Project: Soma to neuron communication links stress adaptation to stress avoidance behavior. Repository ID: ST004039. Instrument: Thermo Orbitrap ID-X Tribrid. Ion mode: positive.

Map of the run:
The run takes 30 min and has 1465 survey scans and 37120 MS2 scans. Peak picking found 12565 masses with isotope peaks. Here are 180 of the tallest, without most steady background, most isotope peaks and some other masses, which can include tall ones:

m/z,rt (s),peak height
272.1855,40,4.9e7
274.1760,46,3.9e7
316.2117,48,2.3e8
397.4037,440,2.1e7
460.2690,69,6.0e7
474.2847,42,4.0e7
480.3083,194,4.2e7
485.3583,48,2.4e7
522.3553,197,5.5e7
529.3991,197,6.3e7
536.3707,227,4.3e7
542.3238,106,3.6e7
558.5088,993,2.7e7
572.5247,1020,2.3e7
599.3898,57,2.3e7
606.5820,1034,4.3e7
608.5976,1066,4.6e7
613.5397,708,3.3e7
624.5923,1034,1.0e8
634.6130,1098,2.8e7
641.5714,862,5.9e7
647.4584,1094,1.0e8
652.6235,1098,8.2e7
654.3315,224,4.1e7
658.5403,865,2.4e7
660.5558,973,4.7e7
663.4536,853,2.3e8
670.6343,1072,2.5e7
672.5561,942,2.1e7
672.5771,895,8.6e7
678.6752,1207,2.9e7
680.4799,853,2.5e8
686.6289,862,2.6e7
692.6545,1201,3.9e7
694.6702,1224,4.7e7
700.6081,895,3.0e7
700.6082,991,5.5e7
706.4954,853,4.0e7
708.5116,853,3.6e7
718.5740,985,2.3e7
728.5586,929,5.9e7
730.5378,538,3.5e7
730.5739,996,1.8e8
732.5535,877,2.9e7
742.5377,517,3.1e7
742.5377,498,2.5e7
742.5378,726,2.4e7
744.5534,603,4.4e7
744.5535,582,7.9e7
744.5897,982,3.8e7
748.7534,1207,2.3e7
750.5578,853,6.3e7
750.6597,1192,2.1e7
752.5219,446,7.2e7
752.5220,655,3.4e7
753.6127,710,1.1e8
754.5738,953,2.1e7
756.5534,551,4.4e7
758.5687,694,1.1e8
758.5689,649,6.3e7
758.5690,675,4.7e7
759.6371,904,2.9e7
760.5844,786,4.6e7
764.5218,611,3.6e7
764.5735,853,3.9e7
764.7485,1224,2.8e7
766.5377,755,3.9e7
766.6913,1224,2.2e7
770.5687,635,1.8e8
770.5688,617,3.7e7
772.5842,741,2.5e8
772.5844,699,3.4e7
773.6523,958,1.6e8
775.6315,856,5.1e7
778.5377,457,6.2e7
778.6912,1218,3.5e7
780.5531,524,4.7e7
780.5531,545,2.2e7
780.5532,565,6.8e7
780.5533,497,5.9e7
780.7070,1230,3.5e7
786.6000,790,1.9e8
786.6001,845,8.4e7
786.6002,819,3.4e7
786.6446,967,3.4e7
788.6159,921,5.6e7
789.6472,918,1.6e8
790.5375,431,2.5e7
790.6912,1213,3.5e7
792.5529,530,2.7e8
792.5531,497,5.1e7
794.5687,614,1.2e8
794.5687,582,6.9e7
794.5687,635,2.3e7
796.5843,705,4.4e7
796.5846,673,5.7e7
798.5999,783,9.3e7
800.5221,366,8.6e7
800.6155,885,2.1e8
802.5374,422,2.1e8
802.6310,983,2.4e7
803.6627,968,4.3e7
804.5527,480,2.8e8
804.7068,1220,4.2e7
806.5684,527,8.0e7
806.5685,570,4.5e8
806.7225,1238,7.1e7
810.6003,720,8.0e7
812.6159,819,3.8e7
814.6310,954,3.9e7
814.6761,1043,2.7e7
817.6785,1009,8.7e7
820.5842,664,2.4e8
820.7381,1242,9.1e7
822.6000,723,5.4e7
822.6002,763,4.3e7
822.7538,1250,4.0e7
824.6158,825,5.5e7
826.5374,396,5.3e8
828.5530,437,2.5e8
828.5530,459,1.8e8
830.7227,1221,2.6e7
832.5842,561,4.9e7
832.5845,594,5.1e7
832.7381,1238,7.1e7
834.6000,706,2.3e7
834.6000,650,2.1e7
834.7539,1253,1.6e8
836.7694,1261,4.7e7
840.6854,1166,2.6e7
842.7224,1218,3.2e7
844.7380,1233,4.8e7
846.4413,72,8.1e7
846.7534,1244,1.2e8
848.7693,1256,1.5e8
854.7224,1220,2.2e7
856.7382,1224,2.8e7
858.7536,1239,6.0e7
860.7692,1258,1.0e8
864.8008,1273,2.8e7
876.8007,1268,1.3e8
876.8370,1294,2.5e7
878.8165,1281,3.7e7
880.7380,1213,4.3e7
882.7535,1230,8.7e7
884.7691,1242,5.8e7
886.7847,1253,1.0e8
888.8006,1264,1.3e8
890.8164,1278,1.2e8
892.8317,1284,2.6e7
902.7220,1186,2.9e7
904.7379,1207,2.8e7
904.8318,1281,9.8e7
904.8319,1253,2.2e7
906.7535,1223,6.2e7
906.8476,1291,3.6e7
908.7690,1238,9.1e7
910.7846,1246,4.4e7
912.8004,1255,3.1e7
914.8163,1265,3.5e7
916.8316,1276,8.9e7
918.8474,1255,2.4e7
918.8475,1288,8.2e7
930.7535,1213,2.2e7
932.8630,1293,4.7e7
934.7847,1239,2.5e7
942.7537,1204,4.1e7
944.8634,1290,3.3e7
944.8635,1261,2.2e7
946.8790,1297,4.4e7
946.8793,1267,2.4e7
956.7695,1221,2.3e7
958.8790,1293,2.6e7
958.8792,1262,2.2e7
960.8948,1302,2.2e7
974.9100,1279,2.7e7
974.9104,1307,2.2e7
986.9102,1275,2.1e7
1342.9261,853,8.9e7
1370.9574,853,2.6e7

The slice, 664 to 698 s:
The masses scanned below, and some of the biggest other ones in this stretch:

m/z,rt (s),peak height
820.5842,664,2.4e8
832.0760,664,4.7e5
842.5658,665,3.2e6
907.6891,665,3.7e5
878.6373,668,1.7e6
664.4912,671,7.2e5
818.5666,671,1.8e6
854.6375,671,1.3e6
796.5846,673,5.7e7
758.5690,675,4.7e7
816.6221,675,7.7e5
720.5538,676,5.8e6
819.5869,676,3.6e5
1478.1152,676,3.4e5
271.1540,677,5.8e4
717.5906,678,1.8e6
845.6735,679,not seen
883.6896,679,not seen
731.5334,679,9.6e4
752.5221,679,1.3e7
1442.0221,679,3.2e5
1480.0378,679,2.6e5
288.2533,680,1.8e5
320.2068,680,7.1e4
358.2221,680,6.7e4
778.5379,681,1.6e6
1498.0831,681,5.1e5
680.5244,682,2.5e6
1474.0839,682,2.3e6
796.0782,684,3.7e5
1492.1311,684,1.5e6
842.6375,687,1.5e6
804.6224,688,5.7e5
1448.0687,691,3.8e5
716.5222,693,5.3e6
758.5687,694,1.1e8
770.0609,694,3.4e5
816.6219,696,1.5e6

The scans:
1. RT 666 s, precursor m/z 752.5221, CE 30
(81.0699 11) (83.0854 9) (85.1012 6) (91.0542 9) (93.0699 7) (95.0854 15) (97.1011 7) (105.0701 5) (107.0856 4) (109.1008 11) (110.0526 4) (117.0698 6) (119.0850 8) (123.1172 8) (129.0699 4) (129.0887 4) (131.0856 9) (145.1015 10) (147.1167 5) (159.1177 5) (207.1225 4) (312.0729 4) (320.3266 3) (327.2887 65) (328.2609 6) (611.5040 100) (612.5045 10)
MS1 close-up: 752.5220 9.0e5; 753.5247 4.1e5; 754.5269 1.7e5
[M+H]+ of PE 37:5, C42H74NO8P (rule-based lipid annotation).
Peaks: 81.0699: C6H9+; 83.0854: C6H11+; 85.1012: C6H13+; 91.0542: C7H7+; 93.0699: C7H9+; 95.0854: C7H11+; 97.1011: C7H13+; 105.0701: C8H9+; 107.0856: C8H11+; 109.1008: C8H13+; 117.0698: C9H9+; 119.0850: C9H11+; 123.1172: C9H15+; 131.0856: C10H11+; 145.1015: C11H13+; 147.1167: C11H15+; 207.1225: C9H19O5+; 327.2887: C20H39O3+

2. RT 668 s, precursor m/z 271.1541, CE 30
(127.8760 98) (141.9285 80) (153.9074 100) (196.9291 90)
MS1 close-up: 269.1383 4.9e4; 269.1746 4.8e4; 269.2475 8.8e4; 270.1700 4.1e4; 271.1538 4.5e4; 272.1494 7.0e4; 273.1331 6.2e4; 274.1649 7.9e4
Tentative composition C14H23O5+. Another ion of the same compound would help confirm this. Much of the strong signal is not assigned to this ion.

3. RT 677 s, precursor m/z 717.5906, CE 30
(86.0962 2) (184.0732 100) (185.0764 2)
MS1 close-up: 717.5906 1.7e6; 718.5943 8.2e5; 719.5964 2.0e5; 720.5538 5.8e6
Lipid SM 35:1;O2 (C40H81N2O6P, [M+H]+); chains and positions are not fixed.
Peaks: 184.0732: C5H15NO4P+

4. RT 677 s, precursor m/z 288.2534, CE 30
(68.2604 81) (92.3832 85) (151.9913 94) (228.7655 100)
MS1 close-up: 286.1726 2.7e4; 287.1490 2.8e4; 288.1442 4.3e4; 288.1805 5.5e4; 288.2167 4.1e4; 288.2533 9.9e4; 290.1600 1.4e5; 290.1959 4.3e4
Tentative composition C16H34NO3+. This scan alone may not settle the call. Much of the strong signal is not assigned to this ion. The spectrum may be mixed.

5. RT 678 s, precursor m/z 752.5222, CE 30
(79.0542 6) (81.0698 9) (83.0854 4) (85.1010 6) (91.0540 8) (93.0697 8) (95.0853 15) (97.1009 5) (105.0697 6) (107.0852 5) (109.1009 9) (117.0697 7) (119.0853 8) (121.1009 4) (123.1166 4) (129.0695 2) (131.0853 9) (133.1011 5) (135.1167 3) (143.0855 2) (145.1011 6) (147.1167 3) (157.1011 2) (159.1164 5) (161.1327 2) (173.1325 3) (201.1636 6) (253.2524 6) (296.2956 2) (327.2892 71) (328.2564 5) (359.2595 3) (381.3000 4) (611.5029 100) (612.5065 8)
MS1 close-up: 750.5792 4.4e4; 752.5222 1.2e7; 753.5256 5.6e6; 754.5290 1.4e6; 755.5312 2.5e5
[M+H]+ of PE 37:5, C42H74NO8P (rule-based lipid annotation).
Peaks: 79.0542: C6H7+; 81.0698: C6H9+; 83.0854: C6H11+; 85.1010: C6H13+; 91.0540: C7H7+; 93.0697: C7H9+; 95.0853: C7H11+; 97.1009: C7H13+; 105.0697: C8H9+; 107.0852: C8H11+; 109.1009: C8H13+; 117.0697: C9H9+; 119.0853: C9H11+; 121.1009: C9H13+; 123.1166: C9H15+; 131.0853: C10H11+; 133.1011: C10H13+; 145.1011: C11H13+; 159.1164: C12H15+; 201.1636: C15H21+; 253.2524: C17H33O+; 327.2892: C20H39O3+; 381.3000: C23H41O4+; 611.5029: C40H67O4+

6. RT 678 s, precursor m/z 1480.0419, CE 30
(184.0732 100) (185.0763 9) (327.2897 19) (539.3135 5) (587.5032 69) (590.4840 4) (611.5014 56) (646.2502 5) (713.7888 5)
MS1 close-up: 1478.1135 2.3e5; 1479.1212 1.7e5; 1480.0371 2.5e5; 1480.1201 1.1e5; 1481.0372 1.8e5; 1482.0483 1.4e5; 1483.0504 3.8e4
Tentative composition C82H149N2O16P2+. Another ion of the same compound would help confirm this. Much of the strong signal is not assigned to this ion.

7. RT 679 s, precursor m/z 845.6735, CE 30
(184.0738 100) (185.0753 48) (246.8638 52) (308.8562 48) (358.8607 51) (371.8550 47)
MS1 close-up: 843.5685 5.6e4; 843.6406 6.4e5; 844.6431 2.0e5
Tentative composition C47H94N2O8P+.

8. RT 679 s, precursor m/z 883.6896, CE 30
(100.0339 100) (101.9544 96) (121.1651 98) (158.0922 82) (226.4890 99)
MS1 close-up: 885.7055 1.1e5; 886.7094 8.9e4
Tentative composition C50H96N2O8P+. Much of the strong signal is not assigned to this ion.

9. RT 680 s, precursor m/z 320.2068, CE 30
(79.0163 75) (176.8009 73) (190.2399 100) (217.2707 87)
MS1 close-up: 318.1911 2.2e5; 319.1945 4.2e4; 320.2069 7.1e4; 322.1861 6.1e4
Tentative composition C15H30NO6+. Another ion of the same compound would help confirm this. Much of the strong signal is not assigned to this ion.

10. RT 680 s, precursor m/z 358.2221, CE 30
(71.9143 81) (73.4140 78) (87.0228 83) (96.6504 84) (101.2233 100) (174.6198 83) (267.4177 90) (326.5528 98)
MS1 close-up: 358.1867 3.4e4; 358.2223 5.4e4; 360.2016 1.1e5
Tentative composition C18H32NO6+. Another ion of the same compound would help confirm this. Much of the strong signal is not assigned to this ion.

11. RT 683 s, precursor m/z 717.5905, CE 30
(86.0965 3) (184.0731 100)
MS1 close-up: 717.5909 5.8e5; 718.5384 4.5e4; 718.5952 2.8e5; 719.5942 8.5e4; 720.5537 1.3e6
[M+H]+ of SM 35:1;O2, C40H81N2O6P (rule-based lipid annotation). Only the total of carbons and double bonds is known.
Peaks: 184.0731: C5H15NO4P+

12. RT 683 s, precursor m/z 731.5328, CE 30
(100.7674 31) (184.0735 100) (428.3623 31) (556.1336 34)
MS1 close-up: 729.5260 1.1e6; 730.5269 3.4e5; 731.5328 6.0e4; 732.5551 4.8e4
Tentative composition C39H76N2O8P+.
Peaks: 184.0735: C5H15NO4P+

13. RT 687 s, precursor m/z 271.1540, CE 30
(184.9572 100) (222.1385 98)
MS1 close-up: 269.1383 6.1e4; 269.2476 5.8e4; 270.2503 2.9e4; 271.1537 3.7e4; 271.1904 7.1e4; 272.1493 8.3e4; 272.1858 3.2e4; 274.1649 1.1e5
Tentative composition C14H23O5+. Another ion of the same compound would help confirm this. Much of the strong signal is not assigned to this ion. The spectrum may be mixed.

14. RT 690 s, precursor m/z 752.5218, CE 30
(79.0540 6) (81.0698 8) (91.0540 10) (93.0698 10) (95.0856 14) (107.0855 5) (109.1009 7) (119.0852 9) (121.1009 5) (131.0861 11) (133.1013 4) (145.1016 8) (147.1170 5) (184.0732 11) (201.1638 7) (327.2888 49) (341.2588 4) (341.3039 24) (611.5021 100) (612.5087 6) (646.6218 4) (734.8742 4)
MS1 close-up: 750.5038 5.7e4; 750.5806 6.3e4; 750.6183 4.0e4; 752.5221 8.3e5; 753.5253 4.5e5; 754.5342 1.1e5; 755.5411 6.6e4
Composition C42H75NO8P+; not identified further. Likely class: Glycerophospholipids.
Peaks: 79.0540: C6H7+; 81.0698: C6H9+; 91.0540: C7H7+; 93.0698: C7H9+; 95.0856: C7H11+; 107.0855: C8H11+; 109.1009: C8H13+; 119.0852: C9H11+; 121.1009: C9H13+; 131.0861: C10H11+; 133.1013: C10H13+; 145.1016: C11H13+; 147.1170: C11H15+; 184.0732: C5H15NO4P+; 201.1638: C15H21+; 327.2888: C20H39O3+; 341.3039: C21H41O3+; 611.5021: C40H67O4+; 612.5087: C36H71NO4P+

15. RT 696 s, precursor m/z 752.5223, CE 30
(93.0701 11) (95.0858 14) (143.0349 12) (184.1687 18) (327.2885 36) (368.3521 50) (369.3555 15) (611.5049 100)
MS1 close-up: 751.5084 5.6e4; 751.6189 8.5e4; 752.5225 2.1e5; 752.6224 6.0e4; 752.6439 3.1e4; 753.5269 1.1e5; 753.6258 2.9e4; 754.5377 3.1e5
[M+H]+ of PE 37:5, C42H74NO8P (rule-based lipid annotation).
Peaks: 93.0701: C7H9+; 95.0858: C7H11+; 184.1687: C11H22NO+; 327.2885: C20H39O3+; 368.3521: C23H46NO2+

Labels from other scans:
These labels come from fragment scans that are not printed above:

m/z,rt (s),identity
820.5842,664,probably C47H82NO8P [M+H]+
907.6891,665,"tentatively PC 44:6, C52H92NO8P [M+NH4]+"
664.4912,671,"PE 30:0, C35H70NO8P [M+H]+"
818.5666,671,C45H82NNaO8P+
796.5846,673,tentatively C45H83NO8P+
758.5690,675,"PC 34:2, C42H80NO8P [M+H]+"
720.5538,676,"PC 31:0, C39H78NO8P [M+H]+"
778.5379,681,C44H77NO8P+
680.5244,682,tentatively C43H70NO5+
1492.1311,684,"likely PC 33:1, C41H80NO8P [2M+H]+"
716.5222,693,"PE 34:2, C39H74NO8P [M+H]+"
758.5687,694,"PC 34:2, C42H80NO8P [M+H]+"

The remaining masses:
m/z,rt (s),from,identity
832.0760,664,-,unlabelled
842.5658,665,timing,probably [M+Na]+ of the molecule that gives 820.5842 (C47H82NO8P)
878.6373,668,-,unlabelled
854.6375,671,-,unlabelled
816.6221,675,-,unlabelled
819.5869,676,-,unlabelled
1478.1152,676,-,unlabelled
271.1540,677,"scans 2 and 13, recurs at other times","tentatively C14H23O5+ (the spectrum may be mixed) (perhaps background, or a peak's tail)"
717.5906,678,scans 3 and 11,"SM 35:1;O2, C40H81N2O6P [M+H]+"
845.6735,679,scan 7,"tentatively C47H94N2O8P+ (not in the survey scan, so doubtful)"
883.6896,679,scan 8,"tentatively C50H96N2O8P+ (the spectrum may be mixed) (not in the survey scan, so doubtful)"
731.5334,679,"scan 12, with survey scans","probably an isotope peak of 728.5225, and not the ion that its scan alone suggests"
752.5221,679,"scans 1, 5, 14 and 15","PE 37:5, C42H74NO8P [M+H]+"
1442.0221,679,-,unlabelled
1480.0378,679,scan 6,tentatively C82H149N2O16P2+ (the spectrum may be mixed)
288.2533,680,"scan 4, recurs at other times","tentatively C16H34NO3+ (the spectrum may be mixed) (perhaps background, or a peak's tail)"
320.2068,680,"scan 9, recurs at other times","tentatively C15H30NO6+ (the spectrum may be mixed) (perhaps background, or a peak's tail)"
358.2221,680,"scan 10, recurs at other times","tentatively C18H32NO6+ (the spectrum may be mixed) (perhaps background, or a peak's tail)"
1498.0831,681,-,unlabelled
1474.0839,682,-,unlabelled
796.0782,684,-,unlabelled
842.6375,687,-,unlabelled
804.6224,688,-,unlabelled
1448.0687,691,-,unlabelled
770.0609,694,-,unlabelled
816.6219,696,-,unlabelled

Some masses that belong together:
- At 664 s, 2 masses probably come from one molecule, C47H82NO8P: 820.5842 [M+H]+ and 842.5658 [M+Na]+.